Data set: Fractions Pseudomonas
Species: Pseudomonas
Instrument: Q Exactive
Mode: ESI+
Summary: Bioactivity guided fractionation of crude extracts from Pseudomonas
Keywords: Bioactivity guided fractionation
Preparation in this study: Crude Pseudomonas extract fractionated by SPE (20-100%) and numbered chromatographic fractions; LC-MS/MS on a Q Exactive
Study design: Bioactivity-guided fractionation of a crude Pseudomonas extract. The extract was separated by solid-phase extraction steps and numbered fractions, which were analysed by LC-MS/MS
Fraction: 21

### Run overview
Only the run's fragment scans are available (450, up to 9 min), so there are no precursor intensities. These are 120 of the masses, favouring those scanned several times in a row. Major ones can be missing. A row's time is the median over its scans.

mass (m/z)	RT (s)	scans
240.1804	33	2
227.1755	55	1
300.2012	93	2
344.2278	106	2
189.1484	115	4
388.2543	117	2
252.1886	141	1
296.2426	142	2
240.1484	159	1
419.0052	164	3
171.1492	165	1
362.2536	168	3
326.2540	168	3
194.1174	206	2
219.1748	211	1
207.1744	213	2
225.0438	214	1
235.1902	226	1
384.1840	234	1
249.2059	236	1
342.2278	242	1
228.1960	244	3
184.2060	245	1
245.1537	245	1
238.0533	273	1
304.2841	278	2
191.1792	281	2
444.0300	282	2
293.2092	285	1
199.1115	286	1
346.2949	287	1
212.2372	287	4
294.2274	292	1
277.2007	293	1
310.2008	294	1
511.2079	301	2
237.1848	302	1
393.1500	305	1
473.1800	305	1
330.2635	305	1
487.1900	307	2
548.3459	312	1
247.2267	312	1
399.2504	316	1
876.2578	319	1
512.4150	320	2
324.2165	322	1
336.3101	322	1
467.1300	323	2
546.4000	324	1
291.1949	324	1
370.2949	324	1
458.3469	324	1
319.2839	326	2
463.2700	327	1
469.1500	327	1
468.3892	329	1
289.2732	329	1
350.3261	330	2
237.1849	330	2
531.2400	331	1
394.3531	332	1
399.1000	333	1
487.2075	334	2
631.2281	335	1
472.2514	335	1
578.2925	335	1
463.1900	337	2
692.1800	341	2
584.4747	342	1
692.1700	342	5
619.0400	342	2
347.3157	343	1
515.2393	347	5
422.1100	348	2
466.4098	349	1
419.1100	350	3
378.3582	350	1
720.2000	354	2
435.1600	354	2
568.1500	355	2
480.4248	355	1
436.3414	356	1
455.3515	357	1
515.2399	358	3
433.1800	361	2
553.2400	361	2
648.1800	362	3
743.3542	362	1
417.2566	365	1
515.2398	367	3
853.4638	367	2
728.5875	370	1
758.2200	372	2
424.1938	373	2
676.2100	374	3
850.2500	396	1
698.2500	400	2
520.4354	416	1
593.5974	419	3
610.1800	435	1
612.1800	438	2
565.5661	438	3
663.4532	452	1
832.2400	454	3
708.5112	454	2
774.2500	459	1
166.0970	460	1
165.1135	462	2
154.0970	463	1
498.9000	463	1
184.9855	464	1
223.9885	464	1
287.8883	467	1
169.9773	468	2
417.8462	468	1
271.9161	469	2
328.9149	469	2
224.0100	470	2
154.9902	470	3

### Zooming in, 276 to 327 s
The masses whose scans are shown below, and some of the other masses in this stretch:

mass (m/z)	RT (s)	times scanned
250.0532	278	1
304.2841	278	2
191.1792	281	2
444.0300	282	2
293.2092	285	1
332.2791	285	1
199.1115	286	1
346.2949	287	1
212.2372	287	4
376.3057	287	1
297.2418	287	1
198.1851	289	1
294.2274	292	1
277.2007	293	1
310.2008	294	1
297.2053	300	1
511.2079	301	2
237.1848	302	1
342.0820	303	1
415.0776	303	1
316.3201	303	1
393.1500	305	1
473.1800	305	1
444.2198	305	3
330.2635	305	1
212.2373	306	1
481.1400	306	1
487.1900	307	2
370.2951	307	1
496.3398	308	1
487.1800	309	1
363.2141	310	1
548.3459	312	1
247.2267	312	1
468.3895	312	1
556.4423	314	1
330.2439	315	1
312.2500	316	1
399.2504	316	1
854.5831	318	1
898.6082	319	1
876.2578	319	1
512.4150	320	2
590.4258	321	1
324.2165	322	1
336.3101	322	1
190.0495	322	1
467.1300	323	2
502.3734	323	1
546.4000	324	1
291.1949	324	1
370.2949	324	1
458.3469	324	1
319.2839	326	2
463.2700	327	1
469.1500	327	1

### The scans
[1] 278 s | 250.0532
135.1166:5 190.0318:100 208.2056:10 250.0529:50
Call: C12H12NO3S+; most likely C12H11NO3S as [M+H]+. No structure assigned.
Peak assignments:
- 250.0529 = C12H12NO3S+ (precursor)
- 190.0318 = C10H8NOS+ (C2H4O2 lost)

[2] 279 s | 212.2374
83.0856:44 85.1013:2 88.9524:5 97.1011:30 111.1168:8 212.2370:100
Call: Ion formula C14H30N+; adduct and structure open.
Peak assignments:
- 212.2370 = C14H30N+ (precursor)
- 111.1168 = C8H15+ (C6H15N lost)
- 97.1011 = C7H13+ (C7H17N lost)
- 85.1013 = C6H13+ (C8H17N lost)
- 83.0856 = C6H11+ (C8H19N lost)

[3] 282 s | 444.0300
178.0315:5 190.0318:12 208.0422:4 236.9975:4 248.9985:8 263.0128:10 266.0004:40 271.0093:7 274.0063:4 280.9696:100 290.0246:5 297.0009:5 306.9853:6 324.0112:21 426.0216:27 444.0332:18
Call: Ranked ion formulas (unconfirmed): C21H15ClNO6S+, score 0.13.

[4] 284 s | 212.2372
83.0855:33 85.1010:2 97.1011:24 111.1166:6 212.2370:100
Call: Ion formula C14H30N+; adduct and structure open.
Peak assignments:
- 212.2370 = C14H30N+ (precursor)
- 111.1166 = C8H15+ (C6H15N lost)
- 97.1011 = C7H13+ (C7H17N lost)
- 85.1010 = C6H13+ (C8H17N lost)
- 83.0855 = C6H11+ (C8H19N lost)

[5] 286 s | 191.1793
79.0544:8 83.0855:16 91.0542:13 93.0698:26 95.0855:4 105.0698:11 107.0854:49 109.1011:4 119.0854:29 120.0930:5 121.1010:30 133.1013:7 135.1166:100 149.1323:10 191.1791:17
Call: Ion formula C14H23+; adduct and structure open. Possibly formed in the source.
Peak assignments:
- 191.1791 = C14H23+ (precursor)
- 149.1323 = C11H17+ (C3H6 lost)
- 135.1166 = C10H15+ (C4H8 lost)
- 133.1013 = C10H13+ (C4H10 lost)
- 121.1010 = C9H13+ (C5H10 lost)
- 119.0854 = C9H11+ (C5H12 lost)
- 109.1011 = C8H13+ (C6H10 lost)
- 107.0854 = C8H11+ (C6H12 lost)
- 105.0698 = C8H9+ (C6H14 lost)
- 95.0855 = C7H11+ (C7H12 lost)
- 93.0698 = C7H9+ (C7H14 lost)
- 91.0542 = C7H7+ (C7H16 lost)
- 83.0855 = C6H11+ (C8H12 lost)
- 79.0544 = C6H7+ (C8H16 lost)

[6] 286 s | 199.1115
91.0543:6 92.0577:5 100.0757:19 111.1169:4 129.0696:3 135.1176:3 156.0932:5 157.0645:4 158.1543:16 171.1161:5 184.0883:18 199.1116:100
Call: Ion formula C14H15O+; adduct and structure open. This scan alone may not settle the call.

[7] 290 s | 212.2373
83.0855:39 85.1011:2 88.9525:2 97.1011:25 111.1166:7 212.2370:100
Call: Ion formula C14H30N+; adduct and structure open.
Peak assignments:
- 212.2370 = C14H30N+ (precursor)
- 111.1166 = C8H15+ (C6H15N lost)
- 97.1011 = C7H13+ (C7H17N lost)
- 85.1011 = C6H13+ (C8H17N lost)
- 83.0855 = C6H11+ (C8H19N lost)

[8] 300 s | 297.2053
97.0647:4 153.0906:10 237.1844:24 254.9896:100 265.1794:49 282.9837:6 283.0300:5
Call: Ion formula probably C17H29O4+. This scan alone may not settle the call.

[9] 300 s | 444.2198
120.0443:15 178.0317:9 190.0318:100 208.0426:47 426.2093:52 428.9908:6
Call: C25H34NO4S+; most likely C25H33NO4S as [M+H]+. No structure assigned.
Peak assignments:
- 426.2093 = C25H32NO3S+ (H2O lost)
- 208.0426 = C10H10NO2S+
- 190.0318 = C10H8NOS+
- 178.0317 = C9H8NOS+
- 120.0443 = C7H6NO+

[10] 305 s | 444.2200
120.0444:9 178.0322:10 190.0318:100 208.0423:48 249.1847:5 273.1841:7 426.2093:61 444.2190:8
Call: C25H34NO4S+; most likely C25H33NO4S as [M+H]+. No structure assigned.
Peak assignments:
- 444.2190 = C25H34NO4S+ (precursor)
- 426.2093 = C25H32NO3S+ (H2O lost)
- 273.1841 = C18H25O2+ (C7H9NO2S lost)
- 249.1847 = C16H25O2+ (C9H9NO2S lost)
- 208.0423 = C10H10NO2S+
- 190.0318 = C10H8NOS+
- 178.0322 = C9H8NOS+
- 120.0444 = C7H6NO+

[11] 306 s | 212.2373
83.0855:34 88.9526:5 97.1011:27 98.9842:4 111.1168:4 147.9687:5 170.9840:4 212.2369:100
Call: Ion formula C14H30N+; adduct and structure open.
Peak assignments:
- 212.2369 = C14H30N+ (precursor)
- 111.1168 = C8H15+ (C6H15N lost)
- 97.1011 = C7H13+ (C7H17N lost)
- 83.0855 = C6H11+ (C8H19N lost)

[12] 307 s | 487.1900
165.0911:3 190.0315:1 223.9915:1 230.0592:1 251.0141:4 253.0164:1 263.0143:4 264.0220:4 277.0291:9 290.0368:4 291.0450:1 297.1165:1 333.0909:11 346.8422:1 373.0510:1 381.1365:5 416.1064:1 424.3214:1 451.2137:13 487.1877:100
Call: Losses from the precursor: HCl to 451.2137. By mass alone: 165.0911 C10H13O2+. Ranked ion formulas (unconfirmed): C27H33Cl2N2O2+, score 0.10.

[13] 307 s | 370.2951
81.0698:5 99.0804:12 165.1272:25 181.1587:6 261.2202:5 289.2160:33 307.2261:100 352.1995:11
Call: Ion formula C21H40NO4+; adduct and structure open.
Peak assignments:
- 307.2261 = C19H31O3+
- 289.2160 = C19H29O2+
- 261.2202 = C18H29O+
- 181.1587 = C12H21O+ (C9H19NO3 lost)
- 165.1272 = C11H17O+
- 99.0804 = C6H11O+
- 81.0698 = C6H9+

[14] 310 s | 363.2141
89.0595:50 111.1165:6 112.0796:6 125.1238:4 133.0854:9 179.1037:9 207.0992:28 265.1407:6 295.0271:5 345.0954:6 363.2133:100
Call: Ion formula probably C19H32NaO5+.
Peak assignments:
- 363.2133 = C19H32NaO5+ (precursor)
- 265.1407 = C13H22NaO4+ (C6H10O lost)
- 207.0992 = C10H16NaO3+ (C9H16O2 lost)
- 179.1037 = C9H16NaO2+ (C10H16O3 lost)
- 111.1165 = C8H15+

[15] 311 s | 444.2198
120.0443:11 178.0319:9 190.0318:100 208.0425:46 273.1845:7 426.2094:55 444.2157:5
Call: C25H34NO4S+; most likely C25H33NO4S as [M+H]+. No structure assigned.
Peak assignments:
- 444.2157 = C25H34NO4S+ (precursor)
- 426.2094 = C25H32NO3S+ (H2O lost)
- 273.1845 = C18H25O2+ (C7H9NO2S lost)
- 208.0425 = C10H10NO2S+
- 190.0318 = C10H8NOS+
- 178.0319 = C9H8NOS+
- 120.0443 = C7H6NO+

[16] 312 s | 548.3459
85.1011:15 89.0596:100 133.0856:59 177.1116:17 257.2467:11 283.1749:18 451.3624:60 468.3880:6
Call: Tentatively CCCCCCCCCCCCOCCOCCOCCOCCOCCOCCOS(=O)(=O)O or a related isomer (C24H50O10S, [M+NH4]+).
Peak assignments:
- 451.3624 = C24H51O7+ (H3NO3S lost)
- 283.1749 = C12H27O7+
- 257.2467 = C16H33O2+
- 177.1116 = C8H17O4+
- 133.0856 = C6H13O3+
- 89.0596 = C4H9O2+
- 85.1011 = C6H13+

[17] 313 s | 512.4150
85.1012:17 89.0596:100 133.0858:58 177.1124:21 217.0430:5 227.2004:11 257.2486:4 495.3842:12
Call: C26H58NO8+; most likely C26H54O8 as [M+NH4]+. No structure assigned.
Peak assignments:
- 227.2004 = C14H27O2+
- 177.1124 = C8H17O4+
- 133.0858 = C6H13O3+
- 89.0596 = C4H9O2+
- 85.1012 = C6H13+
Possible structures for C26H54O8 [M+NH4]+ (probability):
- Dodecylheptaglycol, CCCCCCCCCCCCOCCOCCOCCOCCOCCOCCOCCO: 0.53
- not listed: 0.47

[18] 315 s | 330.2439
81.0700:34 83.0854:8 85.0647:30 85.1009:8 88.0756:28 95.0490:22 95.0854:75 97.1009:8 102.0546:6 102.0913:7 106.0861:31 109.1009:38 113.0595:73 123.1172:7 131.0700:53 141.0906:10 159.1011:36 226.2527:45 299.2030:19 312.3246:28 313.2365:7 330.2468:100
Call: By mass alone: 141.0906 C8H13O2+, 123.1172 C9H15+, 113.0595 C6H9O2+, 109.1009 C8H13+, 106.0861 C4H12NO2+, 102.0913 C5H12NO+, 102.0546 C4H8NO2+, 97.1009 C7H13+, 95.0854 C7H11+, 95.0490 C6H7O+, 88.0756 C4H10NO+, 85.1009 C6H13+, 85.0647 C5H9O+, 83.0854 C6H11+, 81.0700 C6H9+.

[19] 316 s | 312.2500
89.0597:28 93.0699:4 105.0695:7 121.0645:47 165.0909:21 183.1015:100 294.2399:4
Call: By mass alone: 105.0695 C8H9+, 89.0597 C4H9O2+. Possible markers: 89.0597 (polyethylene glycol unit).

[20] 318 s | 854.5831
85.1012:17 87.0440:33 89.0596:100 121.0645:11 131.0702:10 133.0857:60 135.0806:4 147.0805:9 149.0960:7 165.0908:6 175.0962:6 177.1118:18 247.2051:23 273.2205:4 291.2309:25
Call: Tentatively CCCCCCCCCc1ccc(OCCOCCOCCOCCOCCOCCOCCOCCOCCOCCOCCOCCOCCOCCO)cc1 or a related isomer (C43H80O15, [M+NH4]+).
Peak assignments:
- 291.2309 = C19H31O2+
- 273.2205 = C19H29O+
- 247.2051 = C17H27O+
- 177.1118 = C8H17O4+
- 175.0962 = C8H15O4+
- 165.0908 = C10H13O2+
- 149.0960 = C10H13O+
- 147.0805 = C10H11O+
- 135.0806 = C9H11O+
- 133.0857 = C6H13O3+
- 131.0702 = C6H11O3+
- 121.0645 = C8H9O+
- 89.0596 = C4H9O2+
- 87.0440 = C4H7O2+
- 85.1012 = C6H13+
Possible structures for C43H80O15 [M+NH4]+ (probability):
- CCCCCCCCCc1ccc(OCCOCCOCCOCCOCCOCCOCCOCCOCCOCCOCCOCCOCCOCCO)cc1: 0.17
- CCC(C)CCC(CC)c1ccc(OCCOCCOCCOCCOCCOCCOCCOCCOCCOCCOCCOCCOCCOCCO)cc1: 0.06
- CCCCCCC(C)(C)c1ccc(OCCOCCOCCOCCOCCOCCOCCOCCOCCOCCOCCOCCOCCOCCO)cc1: 0.04
- not listed: 0.73

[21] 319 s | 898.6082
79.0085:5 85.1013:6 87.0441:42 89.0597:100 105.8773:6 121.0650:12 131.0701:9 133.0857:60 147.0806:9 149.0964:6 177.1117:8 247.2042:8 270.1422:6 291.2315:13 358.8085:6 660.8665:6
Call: Tentatively CCCCCCCCCc1ccc(OCCOCCOCCOCCOCCOCCOCCOCCOCCOCCOCCOCCOCCOCCOCCO)cc1 or a related isomer (C45H84O16, [M+NH4]+).
Peak assignments:
- 291.2315 = C19H31O2+
- 177.1117 = C8H17O4+
- 149.0964 = C10H13O+
- 147.0806 = C10H11O+
- 133.0857 = C6H13O3+
- 131.0701 = C6H11O3+
- 121.0650 = C8H9O+
- 89.0597 = C4H9O2+
- 87.0441 = C4H7O2+
- 85.1013 = C6H13+
Possible structures for C45H84O16 [M+NH4]+ (probability):
- CCCCCCCCCc1ccc(OCCOCCOCCOCCOCCOCCOCCOCCOCCOCCOCCOCCOCCOCCOCCO)cc1: 0.21
- CCC(C)CCC(CC)c1ccc(OCCOCCOCCOCCOCCOCCOCCOCCOCCOCCOCCOCCOCCOCCOCCO)cc1: 0.04
- not listed: 0.75

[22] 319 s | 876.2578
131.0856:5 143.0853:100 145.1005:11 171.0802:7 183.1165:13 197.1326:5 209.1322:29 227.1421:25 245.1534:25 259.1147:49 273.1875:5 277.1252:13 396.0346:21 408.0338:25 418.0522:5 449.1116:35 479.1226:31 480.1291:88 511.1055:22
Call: By mass alone: 145.1005 C11H13+, 143.0853 C11H11+.

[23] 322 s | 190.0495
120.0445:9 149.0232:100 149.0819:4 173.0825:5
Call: Ion formula probably C10H8NO3+.
Peak assignments:
- 149.0232 = C8H5O3+ (C2H3N lost)
- 120.0445 = C7H6NO+ (C3H2O2 lost)

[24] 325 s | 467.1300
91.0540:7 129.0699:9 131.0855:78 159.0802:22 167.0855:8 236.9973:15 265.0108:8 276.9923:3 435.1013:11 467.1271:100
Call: By mass alone: 131.0855 C10H11+, 129.0699 C10H9+, 91.0540 C7H7+.

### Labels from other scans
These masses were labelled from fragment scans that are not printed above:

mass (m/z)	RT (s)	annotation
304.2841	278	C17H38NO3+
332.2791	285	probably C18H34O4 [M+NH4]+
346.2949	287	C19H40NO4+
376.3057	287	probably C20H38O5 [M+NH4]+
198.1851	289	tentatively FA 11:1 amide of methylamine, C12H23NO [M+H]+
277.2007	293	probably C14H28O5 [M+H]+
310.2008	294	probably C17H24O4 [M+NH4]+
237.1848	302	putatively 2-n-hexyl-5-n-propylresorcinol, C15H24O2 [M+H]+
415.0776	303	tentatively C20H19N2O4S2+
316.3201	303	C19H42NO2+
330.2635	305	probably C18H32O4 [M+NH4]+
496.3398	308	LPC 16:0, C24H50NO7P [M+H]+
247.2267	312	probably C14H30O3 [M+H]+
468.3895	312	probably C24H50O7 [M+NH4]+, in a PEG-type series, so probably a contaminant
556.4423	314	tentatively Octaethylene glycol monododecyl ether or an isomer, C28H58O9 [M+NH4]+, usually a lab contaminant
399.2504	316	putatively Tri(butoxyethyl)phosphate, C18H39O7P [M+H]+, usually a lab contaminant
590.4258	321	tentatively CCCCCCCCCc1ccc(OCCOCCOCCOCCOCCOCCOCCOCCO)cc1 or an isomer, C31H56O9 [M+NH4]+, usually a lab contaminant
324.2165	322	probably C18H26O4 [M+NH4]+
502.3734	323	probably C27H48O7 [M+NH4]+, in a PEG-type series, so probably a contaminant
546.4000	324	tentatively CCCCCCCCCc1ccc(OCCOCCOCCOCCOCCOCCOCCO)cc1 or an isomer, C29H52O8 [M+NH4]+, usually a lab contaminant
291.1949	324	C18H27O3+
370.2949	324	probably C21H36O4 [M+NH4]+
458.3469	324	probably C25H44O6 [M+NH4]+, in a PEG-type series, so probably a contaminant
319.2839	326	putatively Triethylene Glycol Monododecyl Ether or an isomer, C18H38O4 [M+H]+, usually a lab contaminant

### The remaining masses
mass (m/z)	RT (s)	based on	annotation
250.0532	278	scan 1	probably C12H11NO3S [M+H]+
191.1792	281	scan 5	C14H23+
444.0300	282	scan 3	unassigned
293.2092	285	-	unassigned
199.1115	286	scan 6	probably C14H15O+
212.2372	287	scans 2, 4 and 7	C14H30N+
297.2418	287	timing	probably [M+H-H2O]+ of the molecule that gives 332.2791 (C18H34O4)
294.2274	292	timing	probably [M+NH4]+ of the molecule that gives 277.2007 (C14H28O5)
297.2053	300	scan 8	tentatively C17H29O4+
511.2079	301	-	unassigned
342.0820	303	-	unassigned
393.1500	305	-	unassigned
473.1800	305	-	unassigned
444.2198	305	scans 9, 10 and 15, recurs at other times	probably C25H33NO4S [M+H]+ (perhaps background, or a peak's tail)
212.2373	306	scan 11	C14H30N+
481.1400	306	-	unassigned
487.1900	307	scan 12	unassigned
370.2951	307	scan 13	C21H40NO4+
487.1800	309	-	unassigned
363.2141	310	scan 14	tentatively C19H32NaO5+
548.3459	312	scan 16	tentatively CCCCCCCCCCCCOCCOCCOCCOCCOCCOCCOS(=O)(=O)O or an isomer, C24H50O10S [M+NH4]+, usually a lab contaminant
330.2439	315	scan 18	unassigned
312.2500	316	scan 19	unassigned
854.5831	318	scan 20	tentatively CCCCCCCCCc1ccc(OCCOCCOCCOCCOCCOCCOCCOCCOCCOCCOCCOCCOCCOCCO)cc1 or an isomer, C43H80O15 [M+NH4]+, usually a lab contaminant
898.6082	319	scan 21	tentatively CCCCCCCCCc1ccc(OCCOCCOCCOCCOCCOCCOCCOCCOCCOCCOCCOCCOCCOCCOCCO)cc1 or an isomer, C45H84O16 [M+NH4]+, usually a lab contaminant
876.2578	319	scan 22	unassigned
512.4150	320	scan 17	probably C26H54O8 [M+NH4]+, in a PEG-type series, so probably a contaminant
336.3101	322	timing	probably [M+NH4]+ of the molecule that gives 319.2839 (putatively Triethylene Glycol Monododecyl Ether or an isomer), usually a lab contaminant
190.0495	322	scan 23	tentatively C10H8NO3+
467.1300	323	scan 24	unassigned
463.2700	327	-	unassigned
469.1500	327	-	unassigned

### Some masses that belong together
- At 285 s, 2 masses probably come from one molecule, C18H34O4: 332.2791 [M+NH4]+ and 297.2418 [M+H-H2O]+.
- At 293 s, 2 masses probably come from one molecule, C14H28O5: 277.2007 [M+H]+ and 294.2274 [M+NH4]+.
- At 326 s, 2 masses probably come from one molecule, putatively Triethylene Glycol Monododecyl Ether or an isomer (C18H38O4), usually a lab contaminant: 319.2839 [M+H]+ and 336.3101 [M+NH4]+.